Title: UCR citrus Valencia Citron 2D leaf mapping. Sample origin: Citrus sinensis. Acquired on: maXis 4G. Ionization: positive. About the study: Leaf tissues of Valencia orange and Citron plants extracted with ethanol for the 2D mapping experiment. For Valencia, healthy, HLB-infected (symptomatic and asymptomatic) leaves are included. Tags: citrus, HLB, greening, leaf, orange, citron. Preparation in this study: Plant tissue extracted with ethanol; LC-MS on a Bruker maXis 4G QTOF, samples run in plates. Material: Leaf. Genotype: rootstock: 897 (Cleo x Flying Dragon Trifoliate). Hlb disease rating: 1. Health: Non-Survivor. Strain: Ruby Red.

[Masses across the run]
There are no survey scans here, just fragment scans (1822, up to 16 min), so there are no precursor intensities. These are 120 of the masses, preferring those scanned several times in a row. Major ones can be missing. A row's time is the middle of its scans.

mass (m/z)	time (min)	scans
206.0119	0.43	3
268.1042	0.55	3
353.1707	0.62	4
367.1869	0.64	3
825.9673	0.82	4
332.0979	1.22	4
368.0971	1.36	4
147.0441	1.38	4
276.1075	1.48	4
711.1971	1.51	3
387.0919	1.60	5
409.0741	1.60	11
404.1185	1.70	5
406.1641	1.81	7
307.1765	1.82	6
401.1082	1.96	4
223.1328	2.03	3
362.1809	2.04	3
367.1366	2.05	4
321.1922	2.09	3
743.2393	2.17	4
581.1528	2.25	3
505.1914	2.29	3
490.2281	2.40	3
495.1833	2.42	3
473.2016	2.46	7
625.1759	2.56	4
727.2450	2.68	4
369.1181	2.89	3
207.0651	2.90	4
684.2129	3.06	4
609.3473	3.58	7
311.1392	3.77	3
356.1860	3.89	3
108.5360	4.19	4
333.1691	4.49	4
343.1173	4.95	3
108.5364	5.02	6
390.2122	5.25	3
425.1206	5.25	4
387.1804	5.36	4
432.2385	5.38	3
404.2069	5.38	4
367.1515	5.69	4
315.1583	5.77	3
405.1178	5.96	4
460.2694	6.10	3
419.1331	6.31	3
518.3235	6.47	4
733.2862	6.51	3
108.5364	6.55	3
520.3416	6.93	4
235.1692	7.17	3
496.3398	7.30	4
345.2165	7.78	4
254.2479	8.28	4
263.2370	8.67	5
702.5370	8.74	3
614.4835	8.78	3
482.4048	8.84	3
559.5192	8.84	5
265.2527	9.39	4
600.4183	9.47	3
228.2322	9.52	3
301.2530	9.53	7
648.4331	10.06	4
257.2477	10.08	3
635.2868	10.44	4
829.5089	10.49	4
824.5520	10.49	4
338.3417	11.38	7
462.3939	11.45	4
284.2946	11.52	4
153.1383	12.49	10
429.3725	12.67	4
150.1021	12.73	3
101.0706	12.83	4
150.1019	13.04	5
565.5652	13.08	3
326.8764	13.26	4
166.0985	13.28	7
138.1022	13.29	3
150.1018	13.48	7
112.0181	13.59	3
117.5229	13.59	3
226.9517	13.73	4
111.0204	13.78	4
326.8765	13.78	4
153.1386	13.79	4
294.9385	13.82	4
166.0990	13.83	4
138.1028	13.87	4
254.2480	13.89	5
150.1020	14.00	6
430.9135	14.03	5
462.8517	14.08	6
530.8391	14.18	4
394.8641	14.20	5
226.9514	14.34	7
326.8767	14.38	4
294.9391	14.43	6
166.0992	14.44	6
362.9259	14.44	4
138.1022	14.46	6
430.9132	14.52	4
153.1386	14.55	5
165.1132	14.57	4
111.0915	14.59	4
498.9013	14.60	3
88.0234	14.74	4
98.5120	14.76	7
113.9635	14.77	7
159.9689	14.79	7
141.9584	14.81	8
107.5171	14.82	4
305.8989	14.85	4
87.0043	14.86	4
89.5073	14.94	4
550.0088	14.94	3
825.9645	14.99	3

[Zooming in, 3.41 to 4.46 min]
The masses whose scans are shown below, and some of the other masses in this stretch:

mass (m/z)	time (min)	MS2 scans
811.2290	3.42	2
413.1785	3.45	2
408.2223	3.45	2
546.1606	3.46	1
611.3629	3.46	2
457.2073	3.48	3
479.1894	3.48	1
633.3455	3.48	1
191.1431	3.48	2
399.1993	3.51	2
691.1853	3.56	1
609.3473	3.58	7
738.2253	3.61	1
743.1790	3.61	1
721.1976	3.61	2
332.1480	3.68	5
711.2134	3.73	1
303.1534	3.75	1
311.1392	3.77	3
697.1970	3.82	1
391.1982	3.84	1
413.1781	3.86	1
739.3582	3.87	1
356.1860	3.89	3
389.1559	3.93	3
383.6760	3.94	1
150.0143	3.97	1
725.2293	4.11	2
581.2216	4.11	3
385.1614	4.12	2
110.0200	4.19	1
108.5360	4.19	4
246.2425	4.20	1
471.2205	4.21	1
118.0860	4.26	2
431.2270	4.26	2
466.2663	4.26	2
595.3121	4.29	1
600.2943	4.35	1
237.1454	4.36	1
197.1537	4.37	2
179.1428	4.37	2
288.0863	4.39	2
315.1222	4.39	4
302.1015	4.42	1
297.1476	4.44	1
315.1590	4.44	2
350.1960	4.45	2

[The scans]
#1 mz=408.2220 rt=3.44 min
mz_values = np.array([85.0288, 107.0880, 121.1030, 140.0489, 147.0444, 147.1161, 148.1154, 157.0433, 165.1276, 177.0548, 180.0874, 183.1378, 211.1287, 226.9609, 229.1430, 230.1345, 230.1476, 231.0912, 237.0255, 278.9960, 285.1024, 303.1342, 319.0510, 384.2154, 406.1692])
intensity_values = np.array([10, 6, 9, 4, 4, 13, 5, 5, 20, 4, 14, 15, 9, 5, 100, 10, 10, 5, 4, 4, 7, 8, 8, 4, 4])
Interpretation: Small ions: 165.1276 C11H17O+. Tentative formulas, best first: C18H34NO9+, score 0.10.

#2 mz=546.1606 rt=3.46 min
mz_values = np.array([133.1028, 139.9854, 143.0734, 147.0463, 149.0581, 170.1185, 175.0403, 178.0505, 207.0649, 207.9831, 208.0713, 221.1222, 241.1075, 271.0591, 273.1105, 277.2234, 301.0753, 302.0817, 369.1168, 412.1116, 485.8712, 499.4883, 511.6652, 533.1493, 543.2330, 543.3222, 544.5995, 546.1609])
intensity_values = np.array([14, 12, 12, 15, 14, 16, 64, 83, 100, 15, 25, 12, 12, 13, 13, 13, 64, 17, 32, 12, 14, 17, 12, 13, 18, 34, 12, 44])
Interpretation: Tentative composition C26H28NO12+.

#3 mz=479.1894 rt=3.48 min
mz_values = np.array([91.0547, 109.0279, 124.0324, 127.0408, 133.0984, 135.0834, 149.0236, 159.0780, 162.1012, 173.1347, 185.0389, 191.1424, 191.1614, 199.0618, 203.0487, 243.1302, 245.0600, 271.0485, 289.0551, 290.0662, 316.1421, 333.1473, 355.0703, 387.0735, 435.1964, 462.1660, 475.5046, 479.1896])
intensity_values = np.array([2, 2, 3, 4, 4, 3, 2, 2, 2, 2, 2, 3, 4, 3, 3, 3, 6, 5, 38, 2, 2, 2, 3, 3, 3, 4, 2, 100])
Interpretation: Tentative composition C22H32NaO10+. This ion alone may not settle the call. (p = 0.66).
Peak formulas, by exact mass: 479.1896 = precursor | 289.0551 = C11H13O9+ (loss of C11H19NaO) | 245.0600 = C17H9O2+ | 191.1424 = C13H19O+ | 159.0780 = C9H12NaO+ | 149.0236 = C8H5O3+ | 109.0279 = C6H5O2+ | 91.0547 = C7H7+

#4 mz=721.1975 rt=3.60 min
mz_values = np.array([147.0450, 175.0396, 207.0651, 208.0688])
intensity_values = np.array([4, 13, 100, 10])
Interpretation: Tentative composition C33H37O18+. (p = 0.67).
Peak formulas, by exact mass: 207.0651 = C11H11O4+ | 175.0396 = C10H7O3+

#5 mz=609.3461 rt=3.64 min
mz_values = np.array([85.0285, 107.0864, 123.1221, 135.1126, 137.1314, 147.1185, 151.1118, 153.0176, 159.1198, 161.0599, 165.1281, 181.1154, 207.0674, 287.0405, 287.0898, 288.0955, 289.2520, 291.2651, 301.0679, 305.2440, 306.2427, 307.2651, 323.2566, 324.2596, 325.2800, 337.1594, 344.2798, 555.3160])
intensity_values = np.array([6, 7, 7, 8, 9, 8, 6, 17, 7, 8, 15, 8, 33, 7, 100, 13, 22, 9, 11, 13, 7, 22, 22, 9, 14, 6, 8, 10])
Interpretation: Small ions: 151.1118 C10H15O+, 135.1126 C5H15N2O2+, 85.0285 C4H5O2+.

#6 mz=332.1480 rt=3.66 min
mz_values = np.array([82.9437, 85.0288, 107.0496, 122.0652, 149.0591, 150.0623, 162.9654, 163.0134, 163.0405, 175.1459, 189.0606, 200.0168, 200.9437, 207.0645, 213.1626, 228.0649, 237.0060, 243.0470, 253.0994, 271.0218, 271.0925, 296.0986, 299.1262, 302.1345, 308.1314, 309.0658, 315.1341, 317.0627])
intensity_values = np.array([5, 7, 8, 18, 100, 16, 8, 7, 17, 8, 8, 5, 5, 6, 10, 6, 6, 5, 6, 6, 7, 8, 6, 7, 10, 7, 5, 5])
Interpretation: Tentative composition C18H22NO5+. A better scan would help confirm this. (p = 0.75).
Peak formulas, by exact mass: 228.0649 = C13H10NO3+ (loss of C5H12O2) | 213.1626 = C16H21+ (loss of C2HNO5) | 207.0645 = C11H11O4+ (loss of C7H11NO) | 149.0591 = C9H9O2+ (loss of C9H13NO3) | 107.0496 = C7H7O+ | 85.0288 = C4H5O2+

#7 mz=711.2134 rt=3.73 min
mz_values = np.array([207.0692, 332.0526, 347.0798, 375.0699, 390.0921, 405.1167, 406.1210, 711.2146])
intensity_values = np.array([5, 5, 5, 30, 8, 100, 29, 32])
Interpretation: Likely formula C32H38O18 ([M+H]+, ion C32H39O18+). (p = 0.84).
Peak formulas, by exact mass: 711.2146 = precursor | 405.1167 = C20H21O9+ | 375.0699 = C18H15O9+

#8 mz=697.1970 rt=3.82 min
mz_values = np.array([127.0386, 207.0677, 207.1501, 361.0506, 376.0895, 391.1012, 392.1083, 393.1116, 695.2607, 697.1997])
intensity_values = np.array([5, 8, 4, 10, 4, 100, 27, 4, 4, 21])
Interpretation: Likely formula C31H36O18 ([M+H]+, ion C31H37O18+). (p = 0.89).
Peak formulas, by exact mass: 697.1997 = precursor | 391.1012 = C19H19O9+ | 127.0386 = C6H7O3+
Structure candidates for C31H36O18 [M+H]+, most likely first: COc1cc(-c2oc3c(OC)c(O)c(OC)c(OC)c3c(=O)c2OC2OC(COC(=O)CC(C)(O)CC(=O)O)C(O)C(O)C2O)ccc1O (26%) | not listed (74%)

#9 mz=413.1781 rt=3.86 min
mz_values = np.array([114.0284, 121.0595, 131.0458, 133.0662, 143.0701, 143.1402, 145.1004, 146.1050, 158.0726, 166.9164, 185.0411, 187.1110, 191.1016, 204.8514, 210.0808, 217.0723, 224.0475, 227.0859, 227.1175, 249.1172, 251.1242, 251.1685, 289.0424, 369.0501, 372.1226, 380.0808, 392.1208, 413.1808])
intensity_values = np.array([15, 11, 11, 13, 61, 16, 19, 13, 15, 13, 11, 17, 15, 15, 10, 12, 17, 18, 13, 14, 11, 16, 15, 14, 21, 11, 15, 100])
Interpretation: Mass differences fit C6H10O5 to 251.1242. Small ions: 143.0701 C7H11O3+.

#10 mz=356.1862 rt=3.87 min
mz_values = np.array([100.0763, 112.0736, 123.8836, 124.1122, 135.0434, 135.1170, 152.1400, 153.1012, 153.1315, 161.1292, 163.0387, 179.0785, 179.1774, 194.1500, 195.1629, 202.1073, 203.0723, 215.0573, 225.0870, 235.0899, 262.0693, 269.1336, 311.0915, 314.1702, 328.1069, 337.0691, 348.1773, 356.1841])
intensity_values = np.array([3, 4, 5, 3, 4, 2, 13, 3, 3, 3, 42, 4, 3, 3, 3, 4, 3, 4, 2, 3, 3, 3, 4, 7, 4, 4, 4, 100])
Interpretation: Tentative composition C21H26NO4+. A better scan would help confirm this. (p = 0.81).
Peak formulas, by exact mass: 356.1841 = precursor | 202.1073 = C9H16NO4+ (loss of C12H10) | 163.0387 = C9H7O3+ (loss of C12H19NO) | 135.1170 = C10H15+ | 135.0434 = C8H7O2+ | 124.1122 = C8H14N+ | 100.0763 = C5H10NO+

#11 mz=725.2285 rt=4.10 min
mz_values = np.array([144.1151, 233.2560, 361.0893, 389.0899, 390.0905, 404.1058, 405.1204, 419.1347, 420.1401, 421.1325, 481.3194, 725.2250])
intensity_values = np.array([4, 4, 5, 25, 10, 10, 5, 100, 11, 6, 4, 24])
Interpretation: Composition C33H41O18+; not identified further. A better scan would help confirm this.

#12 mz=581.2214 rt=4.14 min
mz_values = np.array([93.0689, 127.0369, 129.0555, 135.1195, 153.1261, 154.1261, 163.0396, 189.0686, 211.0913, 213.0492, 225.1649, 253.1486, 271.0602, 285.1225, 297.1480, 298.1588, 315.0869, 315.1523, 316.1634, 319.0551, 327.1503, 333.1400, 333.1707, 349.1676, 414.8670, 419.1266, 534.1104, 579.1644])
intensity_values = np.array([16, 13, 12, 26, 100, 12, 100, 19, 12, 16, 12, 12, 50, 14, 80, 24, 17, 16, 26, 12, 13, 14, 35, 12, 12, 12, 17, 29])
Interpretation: Composition C28H37O13+; not identified further. A better scan would help confirm this.

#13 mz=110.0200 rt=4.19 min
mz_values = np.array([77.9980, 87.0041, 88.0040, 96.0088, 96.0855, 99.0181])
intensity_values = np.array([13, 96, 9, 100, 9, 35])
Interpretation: Reads as inorganic or metal-containing ion. A better scan would help confirm this. (p = 0.90)

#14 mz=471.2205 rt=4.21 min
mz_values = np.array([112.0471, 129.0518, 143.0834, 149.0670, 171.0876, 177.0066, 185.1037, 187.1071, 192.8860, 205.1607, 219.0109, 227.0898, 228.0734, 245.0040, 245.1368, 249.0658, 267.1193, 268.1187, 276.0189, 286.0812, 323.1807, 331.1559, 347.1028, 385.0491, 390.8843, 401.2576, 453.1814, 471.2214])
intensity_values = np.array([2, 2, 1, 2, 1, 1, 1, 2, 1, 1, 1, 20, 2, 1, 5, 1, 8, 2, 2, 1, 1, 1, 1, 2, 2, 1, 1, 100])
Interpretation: Tentative composition C21H36NaO10+. A better scan would help confirm this.

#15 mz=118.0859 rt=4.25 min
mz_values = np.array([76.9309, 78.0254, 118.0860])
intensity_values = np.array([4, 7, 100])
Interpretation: Tentative composition C5H12NO2+. A better scan would help confirm this.

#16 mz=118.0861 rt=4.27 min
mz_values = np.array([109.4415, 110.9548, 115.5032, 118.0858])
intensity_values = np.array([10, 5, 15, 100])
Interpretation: Composition C5H12NO2+; not identified further. A better scan would help confirm this.

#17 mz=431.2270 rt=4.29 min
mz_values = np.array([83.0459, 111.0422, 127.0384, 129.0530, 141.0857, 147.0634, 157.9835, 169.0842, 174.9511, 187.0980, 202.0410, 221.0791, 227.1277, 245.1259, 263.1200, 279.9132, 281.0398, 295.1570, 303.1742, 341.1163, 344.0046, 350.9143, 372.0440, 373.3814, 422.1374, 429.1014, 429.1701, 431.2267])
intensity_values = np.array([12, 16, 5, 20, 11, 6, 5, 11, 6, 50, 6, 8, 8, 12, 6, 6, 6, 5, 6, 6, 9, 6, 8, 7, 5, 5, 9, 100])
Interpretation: Tentative composition C21H35O9+. A better scan would help confirm this.

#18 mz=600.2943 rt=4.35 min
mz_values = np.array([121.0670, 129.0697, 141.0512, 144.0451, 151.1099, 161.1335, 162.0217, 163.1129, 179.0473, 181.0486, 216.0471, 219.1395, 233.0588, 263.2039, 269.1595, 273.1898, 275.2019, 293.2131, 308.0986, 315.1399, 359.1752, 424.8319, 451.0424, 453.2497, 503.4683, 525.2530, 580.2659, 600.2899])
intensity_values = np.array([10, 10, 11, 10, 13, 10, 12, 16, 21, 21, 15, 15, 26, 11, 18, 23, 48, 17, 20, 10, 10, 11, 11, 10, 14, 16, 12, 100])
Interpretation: Small ions: 129.0697 C10H9+.

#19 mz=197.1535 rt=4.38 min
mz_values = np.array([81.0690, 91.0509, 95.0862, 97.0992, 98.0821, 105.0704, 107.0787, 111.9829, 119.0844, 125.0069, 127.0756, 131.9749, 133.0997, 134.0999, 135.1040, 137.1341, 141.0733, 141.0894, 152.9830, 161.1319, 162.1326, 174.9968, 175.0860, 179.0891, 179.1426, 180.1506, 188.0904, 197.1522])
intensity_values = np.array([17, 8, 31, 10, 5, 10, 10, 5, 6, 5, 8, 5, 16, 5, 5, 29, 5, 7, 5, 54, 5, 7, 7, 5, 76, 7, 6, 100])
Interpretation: Likely formula C12H20O2 ([M+H]+, ion C12H21O2+). A better scan would help confirm this. (p = 0.75).
Peak formulas, by exact mass: 197.1522 = precursor | 179.1426 = C12H19O+ (loss of H2O) | 161.1319 = C12H17+ (loss of 2 H2O) | 127.0756 = C7H11O2+ (loss of C5H10) | 119.0844 = C9H11+ | 105.0704 = C8H9+ | 95.0862 = C7H11+ (loss of C5H10O2) | 81.0690 = C6H9+ (loss of C6H12O2)
Structure candidates for C12H20O2 [M+H]+, most likely first: Dodec-2-en-1,5-olide, CCCCCCCC1CC=CC(=O)O1 (9%) | S-Cucujolide II, CC1CCCCCCC=CCC(=O)O1 (7%) | 8-propan-2-yl-1-oxaspiro[4.5]decan-2-one, CC(C)C1CCC2(CCC(=O)O2)CC1 (6%) | 6-Dodecen-4-olide, CCCCCC=CCC1CCC(=O)O1 (6%) | 5-hept-2-enyl-5-methyloxolan-2-one, CCCCC=CCC1(C)CCC(=O)O1 (3%) | not listed (69%)

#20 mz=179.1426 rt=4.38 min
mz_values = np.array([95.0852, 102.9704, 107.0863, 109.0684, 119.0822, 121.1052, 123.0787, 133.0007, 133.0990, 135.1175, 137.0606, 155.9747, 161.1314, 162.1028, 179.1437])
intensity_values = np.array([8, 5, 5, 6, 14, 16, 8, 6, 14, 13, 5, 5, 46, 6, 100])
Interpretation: Elutes with scan 19, and the two masses fit one molecule, C12H20O2, as [M+H]+ there and [M+H-H2O]+ here. That would make the ion C12H19O+.

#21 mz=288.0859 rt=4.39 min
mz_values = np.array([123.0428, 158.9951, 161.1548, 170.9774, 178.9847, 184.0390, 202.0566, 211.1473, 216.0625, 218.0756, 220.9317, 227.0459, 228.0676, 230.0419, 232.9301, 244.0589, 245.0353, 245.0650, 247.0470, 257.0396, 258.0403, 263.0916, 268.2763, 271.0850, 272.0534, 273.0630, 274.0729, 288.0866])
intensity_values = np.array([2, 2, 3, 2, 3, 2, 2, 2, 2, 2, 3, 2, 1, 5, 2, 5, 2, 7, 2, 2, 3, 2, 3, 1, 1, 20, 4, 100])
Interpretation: Tentative composition C15H14NO5+. A better scan would help confirm this.

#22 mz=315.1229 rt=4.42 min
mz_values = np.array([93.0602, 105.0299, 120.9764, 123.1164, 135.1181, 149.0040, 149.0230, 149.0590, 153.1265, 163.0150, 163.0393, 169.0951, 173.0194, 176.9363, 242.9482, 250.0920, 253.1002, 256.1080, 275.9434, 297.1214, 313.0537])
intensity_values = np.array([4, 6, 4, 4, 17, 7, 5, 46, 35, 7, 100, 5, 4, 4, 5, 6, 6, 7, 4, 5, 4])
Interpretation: Tentative composition C18H19O5+. (p = 0.69).
Peak formulas, by exact mass: 163.0393 = C9H7O3+ (loss of C9H12O2) | 149.0590 = C9H9O2+ (loss of C9H10O3) | 149.0230 = C8H5O3+ (loss of C10H14O2)

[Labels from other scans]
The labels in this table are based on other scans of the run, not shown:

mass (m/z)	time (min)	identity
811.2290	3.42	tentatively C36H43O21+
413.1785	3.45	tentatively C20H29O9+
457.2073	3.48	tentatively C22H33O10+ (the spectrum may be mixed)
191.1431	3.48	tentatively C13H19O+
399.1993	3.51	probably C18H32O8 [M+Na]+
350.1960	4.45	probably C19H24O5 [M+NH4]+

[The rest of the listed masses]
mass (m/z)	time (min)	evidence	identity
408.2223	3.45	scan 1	unknown
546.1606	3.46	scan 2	tentatively C26H28NO12+
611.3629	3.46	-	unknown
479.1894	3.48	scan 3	tentatively C22H32NaO10+
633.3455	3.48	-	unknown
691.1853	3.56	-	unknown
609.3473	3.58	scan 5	unknown
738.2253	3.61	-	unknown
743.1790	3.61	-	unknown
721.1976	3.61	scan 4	tentatively C33H37O18+
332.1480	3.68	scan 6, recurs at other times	tentatively C18H22NO5+ (perhaps background, or a peak's tail)
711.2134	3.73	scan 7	probably C32H38O18 [M+H]+
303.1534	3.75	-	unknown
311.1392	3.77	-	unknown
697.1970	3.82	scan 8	probably C31H36O18 [M+H]+
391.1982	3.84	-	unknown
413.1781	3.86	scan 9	unknown
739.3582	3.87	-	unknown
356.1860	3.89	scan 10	tentatively C21H26NO4+
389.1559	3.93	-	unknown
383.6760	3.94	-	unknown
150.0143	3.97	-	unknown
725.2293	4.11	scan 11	probably C33H41O18+
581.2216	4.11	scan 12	probably C28H37O13+
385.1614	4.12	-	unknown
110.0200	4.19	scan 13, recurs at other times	probably an inorganic or metal-containing ion (perhaps background, or a peak's tail)
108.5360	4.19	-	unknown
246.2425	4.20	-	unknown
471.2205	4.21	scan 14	tentatively C21H36NaO10+
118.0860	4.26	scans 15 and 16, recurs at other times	tentatively C5H12NO2+ (perhaps background, or a peak's tail)
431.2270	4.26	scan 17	tentatively C21H35O9+
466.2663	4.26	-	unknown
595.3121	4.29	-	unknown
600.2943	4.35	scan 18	unknown
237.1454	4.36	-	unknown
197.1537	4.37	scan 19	probably C12H20O2 [M+H]+
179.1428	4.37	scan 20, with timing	probably [M+H-H2O]+ of the molecule that gives 197.1537 (C12H20O2)
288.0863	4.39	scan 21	tentatively C15H14NO5+
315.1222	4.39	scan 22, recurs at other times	tentatively C18H19O5+ (perhaps background, or a peak's tail)
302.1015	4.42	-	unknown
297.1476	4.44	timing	probably [M+H-2H2O]+ of the molecule that gives 350.1960 (C19H24O5)
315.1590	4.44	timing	probably [M+H-H2O]+ of the molecule that gives 350.1960 (C19H24O5)

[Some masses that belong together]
- At 4.37 min, 2 masses probably come from one molecule, C12H20O2: 197.1537 [M+H]+ and 179.1428 [M+H-H2O]+.
- At 4.45 min, 3 masses probably come from one molecule, C19H24O5: 350.1960 [M+NH4]+, 315.1590 [M+H-H2O]+ and 297.1476 [M+H-2H2O]+.